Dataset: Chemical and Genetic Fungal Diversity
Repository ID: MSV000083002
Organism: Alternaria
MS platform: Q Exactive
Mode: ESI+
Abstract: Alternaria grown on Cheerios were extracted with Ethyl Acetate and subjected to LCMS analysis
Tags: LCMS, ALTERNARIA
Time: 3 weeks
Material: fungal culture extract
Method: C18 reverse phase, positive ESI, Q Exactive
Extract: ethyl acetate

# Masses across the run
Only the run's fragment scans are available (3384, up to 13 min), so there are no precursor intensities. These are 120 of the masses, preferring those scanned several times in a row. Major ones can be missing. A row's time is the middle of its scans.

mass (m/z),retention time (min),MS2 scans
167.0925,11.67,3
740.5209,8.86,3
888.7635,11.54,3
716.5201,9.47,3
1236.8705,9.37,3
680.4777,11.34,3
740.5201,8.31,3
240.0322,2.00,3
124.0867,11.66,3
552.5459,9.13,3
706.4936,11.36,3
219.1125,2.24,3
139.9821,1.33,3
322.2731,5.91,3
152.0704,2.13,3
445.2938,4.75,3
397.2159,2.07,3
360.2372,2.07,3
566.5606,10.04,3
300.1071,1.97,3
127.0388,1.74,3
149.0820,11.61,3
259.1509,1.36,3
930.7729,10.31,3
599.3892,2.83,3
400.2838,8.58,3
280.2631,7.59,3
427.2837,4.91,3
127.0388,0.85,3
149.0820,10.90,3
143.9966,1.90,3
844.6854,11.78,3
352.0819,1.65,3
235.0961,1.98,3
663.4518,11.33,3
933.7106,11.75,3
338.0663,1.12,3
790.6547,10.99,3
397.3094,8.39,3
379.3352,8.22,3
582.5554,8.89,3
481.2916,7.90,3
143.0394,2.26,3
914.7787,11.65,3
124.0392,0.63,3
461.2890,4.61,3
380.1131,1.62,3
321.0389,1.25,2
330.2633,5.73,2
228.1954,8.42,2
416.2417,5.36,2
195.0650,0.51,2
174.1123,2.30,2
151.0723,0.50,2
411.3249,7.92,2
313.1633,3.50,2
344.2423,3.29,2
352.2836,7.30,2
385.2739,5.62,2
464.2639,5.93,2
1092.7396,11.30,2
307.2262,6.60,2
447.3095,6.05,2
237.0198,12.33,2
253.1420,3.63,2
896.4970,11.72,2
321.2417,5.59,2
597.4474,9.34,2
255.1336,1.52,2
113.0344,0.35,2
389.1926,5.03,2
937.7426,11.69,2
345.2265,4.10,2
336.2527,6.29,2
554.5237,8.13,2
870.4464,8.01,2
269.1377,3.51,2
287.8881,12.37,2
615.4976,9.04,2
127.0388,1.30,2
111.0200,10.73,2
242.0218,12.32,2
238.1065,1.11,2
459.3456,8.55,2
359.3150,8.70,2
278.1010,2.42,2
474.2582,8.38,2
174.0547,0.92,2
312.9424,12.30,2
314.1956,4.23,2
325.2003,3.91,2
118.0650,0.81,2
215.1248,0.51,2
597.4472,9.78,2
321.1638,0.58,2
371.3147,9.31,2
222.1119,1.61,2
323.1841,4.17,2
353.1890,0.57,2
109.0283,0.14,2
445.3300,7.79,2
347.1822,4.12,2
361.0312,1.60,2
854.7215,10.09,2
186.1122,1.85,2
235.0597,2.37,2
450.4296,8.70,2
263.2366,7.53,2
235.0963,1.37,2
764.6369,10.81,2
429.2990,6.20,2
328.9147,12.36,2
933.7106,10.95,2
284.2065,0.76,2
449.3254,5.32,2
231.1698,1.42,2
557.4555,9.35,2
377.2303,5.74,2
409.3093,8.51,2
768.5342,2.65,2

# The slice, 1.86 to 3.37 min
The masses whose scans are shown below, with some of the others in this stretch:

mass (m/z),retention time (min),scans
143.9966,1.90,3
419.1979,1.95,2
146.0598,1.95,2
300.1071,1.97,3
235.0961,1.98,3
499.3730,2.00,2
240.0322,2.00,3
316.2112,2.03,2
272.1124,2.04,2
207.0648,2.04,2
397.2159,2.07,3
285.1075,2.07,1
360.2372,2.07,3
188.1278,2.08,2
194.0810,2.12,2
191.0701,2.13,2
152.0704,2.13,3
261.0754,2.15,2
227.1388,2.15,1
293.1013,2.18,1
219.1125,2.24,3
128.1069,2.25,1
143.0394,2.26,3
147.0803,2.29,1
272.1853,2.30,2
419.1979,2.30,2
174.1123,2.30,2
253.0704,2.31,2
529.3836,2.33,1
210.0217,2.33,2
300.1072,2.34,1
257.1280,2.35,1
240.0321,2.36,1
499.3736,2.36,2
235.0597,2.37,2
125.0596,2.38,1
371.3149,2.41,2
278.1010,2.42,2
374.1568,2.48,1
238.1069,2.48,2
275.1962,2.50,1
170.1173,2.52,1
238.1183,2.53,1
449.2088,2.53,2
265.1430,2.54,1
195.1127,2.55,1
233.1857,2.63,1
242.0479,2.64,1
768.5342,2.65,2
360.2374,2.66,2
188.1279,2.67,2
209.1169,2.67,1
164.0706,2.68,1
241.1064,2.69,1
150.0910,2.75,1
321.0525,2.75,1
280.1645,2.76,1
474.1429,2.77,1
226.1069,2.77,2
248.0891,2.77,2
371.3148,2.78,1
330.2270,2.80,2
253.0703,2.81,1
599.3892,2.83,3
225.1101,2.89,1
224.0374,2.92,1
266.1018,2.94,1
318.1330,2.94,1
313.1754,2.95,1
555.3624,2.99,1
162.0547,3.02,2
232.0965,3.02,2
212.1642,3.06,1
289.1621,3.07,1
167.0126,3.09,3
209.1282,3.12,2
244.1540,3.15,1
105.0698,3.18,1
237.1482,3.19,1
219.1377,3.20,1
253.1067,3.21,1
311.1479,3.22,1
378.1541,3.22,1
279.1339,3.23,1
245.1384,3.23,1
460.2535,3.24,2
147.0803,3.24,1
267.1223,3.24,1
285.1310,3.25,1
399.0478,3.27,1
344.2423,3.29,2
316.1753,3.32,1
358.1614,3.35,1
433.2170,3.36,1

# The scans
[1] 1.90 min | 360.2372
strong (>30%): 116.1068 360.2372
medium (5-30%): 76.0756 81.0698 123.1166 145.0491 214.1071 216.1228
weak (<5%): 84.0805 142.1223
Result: C18H34NO6+; most likely C18H33NO6 as [M+H]+. No structure assigned. (p = 0.95).
Peaks:
- 76.0756 C3H10NO+
- 81.0698 C6H9+
- 84.0805 C5H10N+
- 116.1068 C6H14NO+
- 123.1166 C9H15+
- 142.1223 C8H16NO+
- 145.0491 C6H9O4+
- 214.1071 C10H16NO4+
- 216.1228 C10H18NO4+
- 360.2372 C18H34NO6+ precursor

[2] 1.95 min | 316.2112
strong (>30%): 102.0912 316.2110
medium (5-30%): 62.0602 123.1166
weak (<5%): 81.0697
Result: C16H30NO5+; most likely C16H29NO5 as [M+H]+. No structure assigned. (p = 0.92).
Structure candidates for C16H29NO5 [M+H]+, most likely first:
- COC(=O)CCC(=O)OCCN1C(C)(C)CC(O)CC1(C)C: 0.11
- CC1(C)CC(OC(=O)CCCC(=O)O)CC(C)(C)N1CCO (in silico): 0.03
- COC(=O)CCC(=O)OC1CC(C)(C)N(CCO)C(C)(C)C1 (in silico): 0.03
- none of these: 0.83
Peaks:
- 62.0602 C2H8NO+
- 81.0697 C6H9+
- 102.0912 C5H12NO+
- 123.1166 C9H15+
- 316.2110 C16H30NO5+ precursor

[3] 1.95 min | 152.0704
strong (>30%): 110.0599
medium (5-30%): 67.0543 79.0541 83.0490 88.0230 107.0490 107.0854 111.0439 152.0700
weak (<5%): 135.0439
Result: Ion formula C8H10NO2+; adduct and structure open. (p = 1.00).
Peaks:
- 67.0543 C5H7+ loss of C3H3NO2
- 79.0541 C6H7+ loss of C2H3NO2
- 83.0490 C5H7O+ loss of C3H3NO
- 107.0490 C7H7O+ loss of CH3NO
- 110.0599 C6H8NO+ loss of C2H2O
- 111.0439 C6H7O2+ loss of C2H3N
- 135.0439 C8H7O2+ loss of NH3
- 152.0700 C8H10NO2+ precursor

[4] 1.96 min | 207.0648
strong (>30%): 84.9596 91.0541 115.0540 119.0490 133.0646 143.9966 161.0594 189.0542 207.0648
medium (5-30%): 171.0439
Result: Ion formula C11H11O4+; adduct and structure open. (p = 0.99).
Peaks:
- 91.0541 C7H7+
- 115.0540 C9H7+ loss of C2H4O4
- 119.0490 C8H7O+ loss of C3H4O3
- 133.0646 C9H9O+ loss of C2H2O3
- 161.0594 C10H9O2+ loss of CH2O2
- 171.0439 C11H7O2+ loss of 2 H2O
- 189.0542 C11H9O3+ loss of H2O
- 207.0648 C11H11O4+ precursor

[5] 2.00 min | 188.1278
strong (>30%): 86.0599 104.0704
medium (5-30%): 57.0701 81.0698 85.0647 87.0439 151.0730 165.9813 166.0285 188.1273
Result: C9H18NO3+; most likely C9H17NO3 as [M+H]+. No structure assigned. (p = 0.85).
Peaks:
- 57.0701 C4H9+
- 81.0698 C6H9+
- 85.0647 C5H9O+
- 86.0599 C4H8NO+
- 87.0439 C4H7O2+
- 104.0704 C4H10NO2+ loss of C5H8O
- 188.1273 C9H18NO3+ precursor

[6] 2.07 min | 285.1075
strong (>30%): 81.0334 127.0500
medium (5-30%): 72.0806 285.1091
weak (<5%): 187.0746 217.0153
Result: C12H17N2O6+; most likely C12H16N2O6 as [M+H]+. No structure assigned. (p = 0.98).
Structure candidates for C12H16N2O6 [M+H]+, most likely first:
- 5'-O-acetylthymidine, CC(=O)OCC1OC(n2cc(C)c(=O)[nH]c2=O)CC1O: 0.49
- none of these: 0.51
Peaks:
- 72.0806 C4H10N+
- 81.0334 C5H5O+
- 127.0500 C5H7N2O2+
- 285.1091 C12H17N2O6+ precursor

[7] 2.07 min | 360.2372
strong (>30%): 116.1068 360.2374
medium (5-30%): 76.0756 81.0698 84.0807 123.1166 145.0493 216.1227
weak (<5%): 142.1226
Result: C18H34NO6+; most likely C18H33NO6 as [M+H]+. No structure assigned. (p = 0.95).
Peaks:
- 76.0756 C3H10NO+
- 81.0698 C6H9+
- 84.0807 C5H10N+
- 116.1068 C6H14NO+
- 123.1166 C9H15+
- 142.1226 C8H16NO+
- 145.0493 C6H9O4+
- 216.1227 C10H18NO4+
- 360.2374 C18H34NO6+ precursor

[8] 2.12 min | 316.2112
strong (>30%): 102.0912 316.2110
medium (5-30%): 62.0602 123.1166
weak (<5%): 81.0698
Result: C16H30NO5+; most likely C16H29NO5 as [M+H]+. No structure assigned. (p = 0.92). Likely class: Fatty Acyls.
Structure candidates for C16H29NO5 [M+H]+, most likely first:
- COC(=O)CCC(=O)OCCN1C(C)(C)CC(O)CC1(C)C: 0.11
- CC1(C)CC(OC(=O)CCCC(=O)O)CC(C)(C)N1CCO (in silico): 0.03
- COC(=O)CCC(=O)OC1CC(C)(C)N(CCO)C(C)(C)C1 (in silico): 0.03
- none of these: 0.83
Peaks:
- 62.0602 C2H8NO+
- 81.0698 C6H9+
- 102.0912 C5H12NO+
- 123.1166 C9H15+
- 316.2110 C16H30NO5+ precursor

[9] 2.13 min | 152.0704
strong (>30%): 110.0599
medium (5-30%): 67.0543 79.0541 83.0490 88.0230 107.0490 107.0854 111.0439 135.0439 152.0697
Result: Ion formula C8H10NO2+; adduct and structure open. (p = 1.00).
Peaks:
- 67.0543 C5H7+ loss of C3H3NO2
- 79.0541 C6H7+ loss of C2H3NO2
- 83.0490 C5H7O+ loss of C3H3NO
- 107.0490 C7H7O+ loss of CH3NO
- 110.0599 C6H8NO+ loss of C2H2O
- 111.0439 C6H7O2+ loss of C2H3N
- 135.0439 C8H7O2+ loss of NH3
- 152.0697 C8H10NO2+ precursor

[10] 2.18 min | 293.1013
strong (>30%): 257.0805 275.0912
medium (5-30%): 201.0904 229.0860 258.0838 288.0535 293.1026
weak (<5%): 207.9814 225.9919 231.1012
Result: C15H16O6, [M+H]+: Altenuene or an isomer (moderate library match). OC1CC2(C)OC(=O)c3c(O)cc(OC)cc3C2=CC1O.
Peaks:
- 201.0904 C13H13O2+ loss of C2H4O4
- 229.0860 C14H13O3+ loss of CH2O2 + H2O
- 231.1012 C14H15O3+ loss of CH2O3
- 257.0805 C15H13O4+ loss of 2 H2O
- 275.0912 C15H15O5+ loss of H2O
- 293.1026 C15H17O6+ precursor

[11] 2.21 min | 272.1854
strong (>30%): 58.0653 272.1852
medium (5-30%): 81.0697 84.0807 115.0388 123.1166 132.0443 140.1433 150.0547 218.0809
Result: C14H26NO4+; most likely C14H25NO4 as [M+H]+. No structure assigned. (p = 0.95).
Structure candidates for C14H25NO4 [M+H]+, most likely first:
- CC1(C)CC(OC(=O)CCCC(=O)O)CC(C)(C)N1: 0.19
- COC(=O)CCC(=O)OC1CC(C)(C)NC(C)(C)C1: 0.19
- CC(CC(=O)OC1CC(C)(C)NC(C)(C)C1)C(=O)O: 0.04
- none of these: 0.58
Peaks:
- 58.0653 C3H8N+
- 81.0697 C6H9+
- 84.0807 C5H10N+
- 115.0388 C5H7O3+
- 123.1166 C9H15+
- 132.0443 C8H6NO+
- 140.1433 C9H18N+
- 272.1852 C14H26NO4+ precursor

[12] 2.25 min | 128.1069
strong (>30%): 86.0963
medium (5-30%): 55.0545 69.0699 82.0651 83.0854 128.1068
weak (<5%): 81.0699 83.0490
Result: Ion formula C7H14NO+; adduct and structure open. (p = 1.00).
Structure candidates, most likely first:
- 3-Amino-5-methylhexanoic acid, CC(C)CC(N)CC(=O)O as [M+H-H2O]+: 0.24
- 4-butylazetidin-2-one, CCCCC1CC(=O)N1 as [M+H]+: 0.05
- 3-Amino-4-methylhexanoic acid, CCC(C)C(N)CC(=O)O as [M+H-H2O]+: 0.04
- 4-(2-methylpropyl)azetidin-2-one, CC(C)CC1CC(=O)N1 as [M+H]+: 0.03
- none of these: 0.64
Peaks:
- 55.0545 C4H7+ loss of C3H7NO
- 69.0699 C5H9+ loss of C2H5NO
- 81.0699 C6H9+ loss of CH5NO
- 82.0651 C5H8N+ loss of C2H6O
- 83.0490 C5H7O+ loss of C2H7N
- 83.0854 C6H11+ loss of CH3NO
- 86.0963 C5H12N+ loss of C2H2O
- 128.1068 C7H14NO+ precursor

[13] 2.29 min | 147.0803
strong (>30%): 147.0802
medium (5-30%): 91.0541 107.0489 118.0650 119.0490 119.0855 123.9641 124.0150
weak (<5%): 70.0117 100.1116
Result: Ion formula C10H11O+; adduct and structure open. Possibly formed in the source. (p = 1.00).
Peaks:
- 91.0541 C7H7+ loss of C3H4O
- 107.0489 C7H7O+ loss of C3H4
- 119.0490 C8H7O+ loss of C2H4
- 119.0855 C9H11+ loss of CO
- 147.0802 C10H11O+ precursor

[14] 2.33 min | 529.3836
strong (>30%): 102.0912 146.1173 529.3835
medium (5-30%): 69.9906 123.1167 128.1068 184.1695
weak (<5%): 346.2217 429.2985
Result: C28H53N2O7+; most likely C28H52N2O7 as [M+H]+. No structure assigned. (p = 0.93).
Peaks:
- 102.0912 C5H12NO+
- 123.1167 C9H15+
- 128.1068 C7H14NO+
- 146.1173 C7H16NO2+
- 184.1695 C11H22NO+
- 346.2217 C17H32NO6+
- 429.2985 C27H41O4+
- 529.3835 C28H53N2O7+ precursor

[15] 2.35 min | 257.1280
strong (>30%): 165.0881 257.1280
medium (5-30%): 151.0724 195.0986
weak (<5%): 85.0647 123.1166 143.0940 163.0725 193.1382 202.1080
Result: Ion formula probably C15H17N2O2+. Another ion of the same compound would help confirm this.

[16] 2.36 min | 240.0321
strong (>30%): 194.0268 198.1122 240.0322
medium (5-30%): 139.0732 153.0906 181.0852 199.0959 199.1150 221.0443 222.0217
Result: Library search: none. No formula scored well. Precursor loses H2O to 222.0217, CH2O2 to 194.0268.

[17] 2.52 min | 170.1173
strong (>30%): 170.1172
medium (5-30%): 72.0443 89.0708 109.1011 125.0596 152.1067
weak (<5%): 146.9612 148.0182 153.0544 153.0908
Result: Ion formula probably C9H16NO2+. (p = 0.78).
Peaks:
- 72.0443 C3H6NO+ loss of C6H10O
- 109.1011 C8H13+ loss of CH3NO2
- 125.0596 C7H9O2+ loss of C2H7N
- 152.1067 C9H14NO+ loss of H2O
- 153.0908 C9H13O2+ loss of NH3
- 170.1172 C9H16NO2+ precursor

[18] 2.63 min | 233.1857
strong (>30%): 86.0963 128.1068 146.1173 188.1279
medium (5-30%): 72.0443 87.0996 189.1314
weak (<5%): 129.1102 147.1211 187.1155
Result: Ion formula C11H25N2O3+; adduct and structure open. (p = 0.97).
Structure candidates for C11H21NO3 [M+NH4]+, most likely first:
- 7-(butanoylamino)heptanoic acid, CCCC(=O)NCCCCCCC(=O)O: 0.18
- none of these: 0.82
Peaks:
- 72.0443 C3H6NO+
- 86.0963 C5H12N+
- 128.1068 C7H14NO+
- 146.1173 C7H16NO2+ loss of C4H9NO
- 188.1279 C9H18NO3+ loss of C2H7N

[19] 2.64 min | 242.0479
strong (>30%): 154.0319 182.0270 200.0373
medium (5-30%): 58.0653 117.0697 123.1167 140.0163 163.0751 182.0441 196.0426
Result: C10H12NO4S+; most likely C10H11NO4S as [M+H]+. No structure assigned. (p = 0.97).
Structure candidates for C10H11NO4S [M+H]+, most likely first:
- 2-(5-acetamido-2-hydroxyphenyl)sulfanylacetic acid, CC(=O)Nc1ccc(O)c(SCC(=O)O)c1: 0.15
- CC(=O)Nc1cc(SCC(=O)O)ccc1O (in silico): 0.09
- none of these: 0.76
Peaks:
- 58.0653 C3H8N+
- 117.0697 C9H9+
- 140.0163 C6H6NOS+
- 154.0319 C7H8NOS+ loss of C3H4O3
- 163.0751 C10H11O2+ loss of HNO2S
- 182.0270 C8H8NO2S+ loss of C2H4O2
- 182.0441 C8H8NO4+ loss of C2H4S
- 196.0426 C9H10NO2S+ loss of CH2O2
- 200.0373 C8H10NO3S+ loss of C2H2O

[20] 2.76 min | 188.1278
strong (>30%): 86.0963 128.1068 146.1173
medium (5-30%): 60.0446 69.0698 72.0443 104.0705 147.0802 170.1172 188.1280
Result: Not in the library, but it fragments like N-acetyl-l-leucine (CC(=O)NC(CC(C)C)C(=O)O) offset by +14.0157 = +CH2. Ion C9H18NO3+, neutral C9H17NO3. The link is tentative.
Peaks:
- 86.0963 C5H12N+
- 128.1068 C7H14NO+ loss of C2H4O2
- 146.1173 C7H16NO2+ loss of C2H2O
- 170.1172 C9H16NO2+ loss of H2O
- 188.1280 C9H18NO3+ precursor

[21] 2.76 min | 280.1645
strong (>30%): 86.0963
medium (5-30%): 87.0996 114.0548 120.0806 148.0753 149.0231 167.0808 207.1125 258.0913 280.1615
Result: Ion formula C14H22N3O3+; adduct and structure open. (p = 0.99).
Peaks:
- 86.0963 C5H12N+
- 114.0548 C5H8NO2+
- 120.0806 C8H10N+
- 148.0753 C9H10NO+
- 149.0231 C8H5O3+
- 167.0808 C8H11N2O2+
- 207.1125 C11H15N2O2+ loss of C3H7NO

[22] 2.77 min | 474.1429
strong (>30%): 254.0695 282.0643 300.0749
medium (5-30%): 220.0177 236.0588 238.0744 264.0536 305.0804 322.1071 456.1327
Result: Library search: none. No formula scored well. Precursor loses H2O to 456.1327.

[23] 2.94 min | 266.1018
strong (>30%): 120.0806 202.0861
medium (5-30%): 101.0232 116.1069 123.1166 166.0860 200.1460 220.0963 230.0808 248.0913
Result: [M+H]+ of C13H15NO5, probably N-succinyl-phenylalanine, O=C(O)CCC(=O)NC(Cc1ccccc1)C(=O)O. (p = 0.73).
Structure candidates for C13H15NO5 [M+H]+, most likely first:
- N-succinyl-phenylalanine, O=C(O)CCC(=O)NC(Cc1ccccc1)C(=O)O: 0.73
- none of these: 0.27
Peaks:
- 101.0232 C4H5O3+ from *C(=O)CCC(=O)O
- 120.0806 C8H10N+ phenylalanine immonium
- 166.0860 C9H12NO2+ from *NC(Cc1ccccc1)C(=O)O
- 202.0861 C12H12NO2+ loss of CH2O2 + H2O
- 220.0963 C12H14NO3+ loss of CH2O2
- 230.0808 C13H12NO3+ loss of 2 H2O
- 248.0913 C13H14NO4+ loss of H2O

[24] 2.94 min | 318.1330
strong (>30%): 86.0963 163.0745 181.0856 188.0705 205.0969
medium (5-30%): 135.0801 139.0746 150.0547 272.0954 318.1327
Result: Ion formula probably C17H20NO5+. (p = 0.83).
Peaks:
- 86.0963 C5H12N+
- 135.0801 C9H11O+
- 139.0746 C8H11O2+
- 150.0547 C8H8NO2+
- 163.0745 C10H11O2+
- 181.0856 C10H13O3+
- 188.0705 C11H10NO2+
- 318.1327 C17H20NO5+ precursor

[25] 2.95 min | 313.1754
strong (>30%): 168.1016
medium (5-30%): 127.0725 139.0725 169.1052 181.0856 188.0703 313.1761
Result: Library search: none. Formula candidates: C15H25N2O5+, score 0.37.

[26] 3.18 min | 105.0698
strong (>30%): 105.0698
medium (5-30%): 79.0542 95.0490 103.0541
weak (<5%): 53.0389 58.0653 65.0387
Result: Ion formula C8H9+; adduct and structure open.

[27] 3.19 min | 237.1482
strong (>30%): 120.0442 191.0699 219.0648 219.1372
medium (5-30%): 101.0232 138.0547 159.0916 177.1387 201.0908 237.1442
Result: Ion formula probably C14H21O3+. Much of the strong signal is not assigned to this ion.

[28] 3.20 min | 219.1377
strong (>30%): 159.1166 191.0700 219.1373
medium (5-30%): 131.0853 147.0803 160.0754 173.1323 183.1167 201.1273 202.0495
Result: Ion formula C14H19O2+; adduct and structure open.

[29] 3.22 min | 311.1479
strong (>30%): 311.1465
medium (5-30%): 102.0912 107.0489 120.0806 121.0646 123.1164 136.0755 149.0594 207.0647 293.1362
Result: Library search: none. No formula scored well. Small ions: 136.0755 C8H10NO+, 123.1164 C9H15+, 121.0646 C8H9O+, 120.0806 C8H10N+, 107.0489 C7H7O+, 102.0912 C5H12NO+. Often a marker: 136.0755 (tyrosine immonium), 120.0806 (phenylalanine immonium); isomers are possible.

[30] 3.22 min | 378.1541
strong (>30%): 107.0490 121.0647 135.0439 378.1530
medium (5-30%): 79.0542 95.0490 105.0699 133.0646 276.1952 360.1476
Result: Ion formula C19H24NO7+; adduct and structure open. (p = 0.97).
Peaks:
- 79.0542 C6H7+
- 95.0490 C6H7O+
- 105.0699 C8H9+
- 107.0490 C7H7O+
- 121.0647 C8H9O+
- 133.0646 C9H9O+
- 135.0439 C8H7O2+
- 378.1530 C19H24NO7+ precursor

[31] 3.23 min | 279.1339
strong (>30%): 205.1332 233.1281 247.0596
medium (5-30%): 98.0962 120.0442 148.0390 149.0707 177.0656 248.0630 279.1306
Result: Ion formula probably C14H19N2O4+. (p = 0.69).
Peaks:
- 98.0962 C6H12N+
- 120.0442 C7H6NO+
- 148.0390 C8H6NO2+
- 149.0707 C8H9N2O+
- 177.0656 C9H9N2O2+
- 205.1332 C12H17N2O+ loss of C2H2O3
- 233.1281 C13H17N2O2+ loss of CH2O2
- 279.1306 C14H19N2O4+ precursor

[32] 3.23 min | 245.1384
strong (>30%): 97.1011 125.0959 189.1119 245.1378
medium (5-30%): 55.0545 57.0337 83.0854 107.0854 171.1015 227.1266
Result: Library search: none. No formula scored well. Precursor loses C6H10O5 to 83.0854. Small ions: 171.1015 C9H15O3+, 125.0959 C8H13O+, 107.0854 C8H11+, 97.1011 C7H13+, 83.0854 C6H11+, 57.0337 C3H5O+, 55.0545 C4H7+.

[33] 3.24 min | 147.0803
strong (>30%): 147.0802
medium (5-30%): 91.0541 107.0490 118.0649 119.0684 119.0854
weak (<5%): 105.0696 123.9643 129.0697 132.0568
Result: Ion formula C10H11O+; adduct and structure open. (p = 1.00).
Peaks:
- 91.0541 C7H7+ loss of C3H4O
- 105.0696 C8H9+ loss of C2H2O
- 107.0490 C7H7O+ loss of C3H4
- 119.0854 C9H11+ loss of CO
- 129.0697 C10H9+ loss of H2O
- 132.0568 C9H8O+•
- 147.0802 C10H11O+ precursor

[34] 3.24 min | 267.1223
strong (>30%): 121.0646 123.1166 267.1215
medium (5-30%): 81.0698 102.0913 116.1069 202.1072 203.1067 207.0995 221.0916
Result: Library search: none. No formula scored well. Precursor loses CH2O2 + H2O to 203.1067, C6H10O4 to 121.0646. Small ions: 123.1166 C9H15+, 121.0646 C8H9O+, 116.1069 C6H14NO+, 102.0913 C5H12NO+, 81.0698 C6H9+.

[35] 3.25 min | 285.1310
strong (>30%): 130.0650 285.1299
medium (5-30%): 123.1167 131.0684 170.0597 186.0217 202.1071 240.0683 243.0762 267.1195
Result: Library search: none. No formula scored well. Precursor loses H2O to 267.1195. Small ions: 130.0650 C9H8N+, 123.1167 C9H15+. Often a marker: 130.0650 (indole methylene); isomers are possible.

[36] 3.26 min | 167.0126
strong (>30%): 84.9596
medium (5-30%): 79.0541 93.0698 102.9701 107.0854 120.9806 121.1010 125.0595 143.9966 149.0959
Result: Reads as inorganic or metal-containing ion. This scan alone may not settle the call. (p = 0.78)

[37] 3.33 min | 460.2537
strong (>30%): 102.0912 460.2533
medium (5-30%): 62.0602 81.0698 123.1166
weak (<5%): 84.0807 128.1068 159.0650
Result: Ion formula probably C22H38NO9+. This scan alone may not settle the call. (p = 0.74).
Peaks:
- 62.0602 C2H8NO+
- 81.0698 C6H9+
- 84.0807 C5H10N+
- 102.0912 C5H12NO+
- 123.1166 C9H15+
- 128.1068 C7H14NO+
- 159.0650 C7H11O4+
- 460.2533 C22H38NO9+ precursor

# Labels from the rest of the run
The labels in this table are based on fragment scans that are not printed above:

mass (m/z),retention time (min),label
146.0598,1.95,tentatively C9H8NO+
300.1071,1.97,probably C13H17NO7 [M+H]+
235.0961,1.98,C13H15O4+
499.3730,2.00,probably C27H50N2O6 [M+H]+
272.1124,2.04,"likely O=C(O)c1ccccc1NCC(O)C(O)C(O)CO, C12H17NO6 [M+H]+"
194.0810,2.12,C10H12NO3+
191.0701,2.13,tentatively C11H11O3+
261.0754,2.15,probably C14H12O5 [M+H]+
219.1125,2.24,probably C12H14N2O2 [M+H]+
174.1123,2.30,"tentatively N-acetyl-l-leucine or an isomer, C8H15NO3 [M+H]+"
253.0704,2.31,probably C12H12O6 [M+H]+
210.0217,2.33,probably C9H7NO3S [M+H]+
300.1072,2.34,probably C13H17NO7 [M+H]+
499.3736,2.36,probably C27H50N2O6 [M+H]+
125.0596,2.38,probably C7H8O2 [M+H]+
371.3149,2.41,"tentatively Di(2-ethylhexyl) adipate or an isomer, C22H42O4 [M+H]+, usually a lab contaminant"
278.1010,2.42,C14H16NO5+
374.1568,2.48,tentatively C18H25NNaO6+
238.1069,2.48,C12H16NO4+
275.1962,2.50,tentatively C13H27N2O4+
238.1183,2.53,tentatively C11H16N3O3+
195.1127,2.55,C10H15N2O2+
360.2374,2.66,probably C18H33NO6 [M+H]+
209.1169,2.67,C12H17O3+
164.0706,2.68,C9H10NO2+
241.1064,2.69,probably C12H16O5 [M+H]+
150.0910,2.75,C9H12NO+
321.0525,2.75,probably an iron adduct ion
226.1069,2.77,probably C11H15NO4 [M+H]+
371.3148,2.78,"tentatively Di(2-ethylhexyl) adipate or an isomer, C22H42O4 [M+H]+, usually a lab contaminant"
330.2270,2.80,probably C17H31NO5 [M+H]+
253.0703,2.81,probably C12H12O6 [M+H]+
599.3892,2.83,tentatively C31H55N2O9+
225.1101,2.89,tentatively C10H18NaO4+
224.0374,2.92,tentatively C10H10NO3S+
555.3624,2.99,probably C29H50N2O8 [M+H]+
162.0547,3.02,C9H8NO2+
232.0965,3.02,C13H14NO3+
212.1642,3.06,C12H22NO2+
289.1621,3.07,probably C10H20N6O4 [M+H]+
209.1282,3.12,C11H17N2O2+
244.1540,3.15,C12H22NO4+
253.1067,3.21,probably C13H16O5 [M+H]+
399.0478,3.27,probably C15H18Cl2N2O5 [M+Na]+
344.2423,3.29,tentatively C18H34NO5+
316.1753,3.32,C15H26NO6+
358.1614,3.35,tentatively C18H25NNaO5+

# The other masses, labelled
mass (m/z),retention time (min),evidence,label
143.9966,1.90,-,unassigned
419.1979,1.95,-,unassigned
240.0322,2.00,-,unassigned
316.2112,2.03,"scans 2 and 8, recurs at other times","probably C16H29NO5 [M+H]+ (perhaps background, or a peak's tail)"
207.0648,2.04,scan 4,C11H11O4+
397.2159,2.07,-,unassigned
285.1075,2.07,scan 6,probably C12H16N2O6 [M+H]+
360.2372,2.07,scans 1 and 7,probably C18H33NO6 [M+H]+
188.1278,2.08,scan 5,probably C9H17NO3 [M+H]+
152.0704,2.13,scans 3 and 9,C8H10NO2+
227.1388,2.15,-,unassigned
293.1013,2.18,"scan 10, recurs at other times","tentatively Altenuene or an isomer, C15H16O6 [M+H]+ (perhaps background, or a peak's tail)"
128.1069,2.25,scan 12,C7H14NO+
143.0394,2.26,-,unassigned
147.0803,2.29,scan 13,C10H11O+
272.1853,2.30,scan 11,probably C14H25NO4 [M+H]+
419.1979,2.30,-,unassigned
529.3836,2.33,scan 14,probably C28H52N2O7 [M+H]+
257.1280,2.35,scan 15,tentatively C15H17N2O2+
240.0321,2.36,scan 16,unassigned
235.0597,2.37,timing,probably [M+H-H2O]+ of the molecule that gives 253.0704 (C12H12O6)
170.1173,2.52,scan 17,tentatively C9H16NO2+
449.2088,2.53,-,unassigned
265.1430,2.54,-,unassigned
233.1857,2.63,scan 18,C11H25N2O3+
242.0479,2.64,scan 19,probably C10H11NO4S [M+H]+
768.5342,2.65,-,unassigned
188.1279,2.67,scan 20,C9H18NO3+
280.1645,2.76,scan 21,C14H22N3O3+
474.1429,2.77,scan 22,unassigned
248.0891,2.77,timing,probably [M+Na]+ of the molecule that gives 226.1069 (C11H15NO4)
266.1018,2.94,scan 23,"likely N-succinyl-phenylalanine, C13H15NO5 [M+H]+"
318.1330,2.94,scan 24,tentatively C17H20NO5+
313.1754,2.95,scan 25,unassigned
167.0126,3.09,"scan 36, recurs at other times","probably an inorganic or metal-containing ion (perhaps background, or a peak's tail)"
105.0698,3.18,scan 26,probably C8H9+
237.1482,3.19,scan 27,tentatively C14H21O3+ (the spectrum may be mixed)
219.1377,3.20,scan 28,probably C14H19O2+
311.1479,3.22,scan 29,unassigned
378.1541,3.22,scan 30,C19H24NO7+
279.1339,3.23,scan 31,tentatively C14H19N2O4+
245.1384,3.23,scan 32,unassigned
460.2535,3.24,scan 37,tentatively C22H38NO9+
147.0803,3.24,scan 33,C10H11O+
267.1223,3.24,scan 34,unassigned
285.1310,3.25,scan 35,unassigned
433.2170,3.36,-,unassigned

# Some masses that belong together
- At 2.31 min, 2 masses probably come from one molecule, C12H12O6: 253.0704 [M+H]+ and 235.0597 [M+H-H2O]+.
- At 2.77 min, 2 masses probably come from one molecule, C11H15NO4: 226.1069 [M+H]+ and 248.0891 [M+Na]+.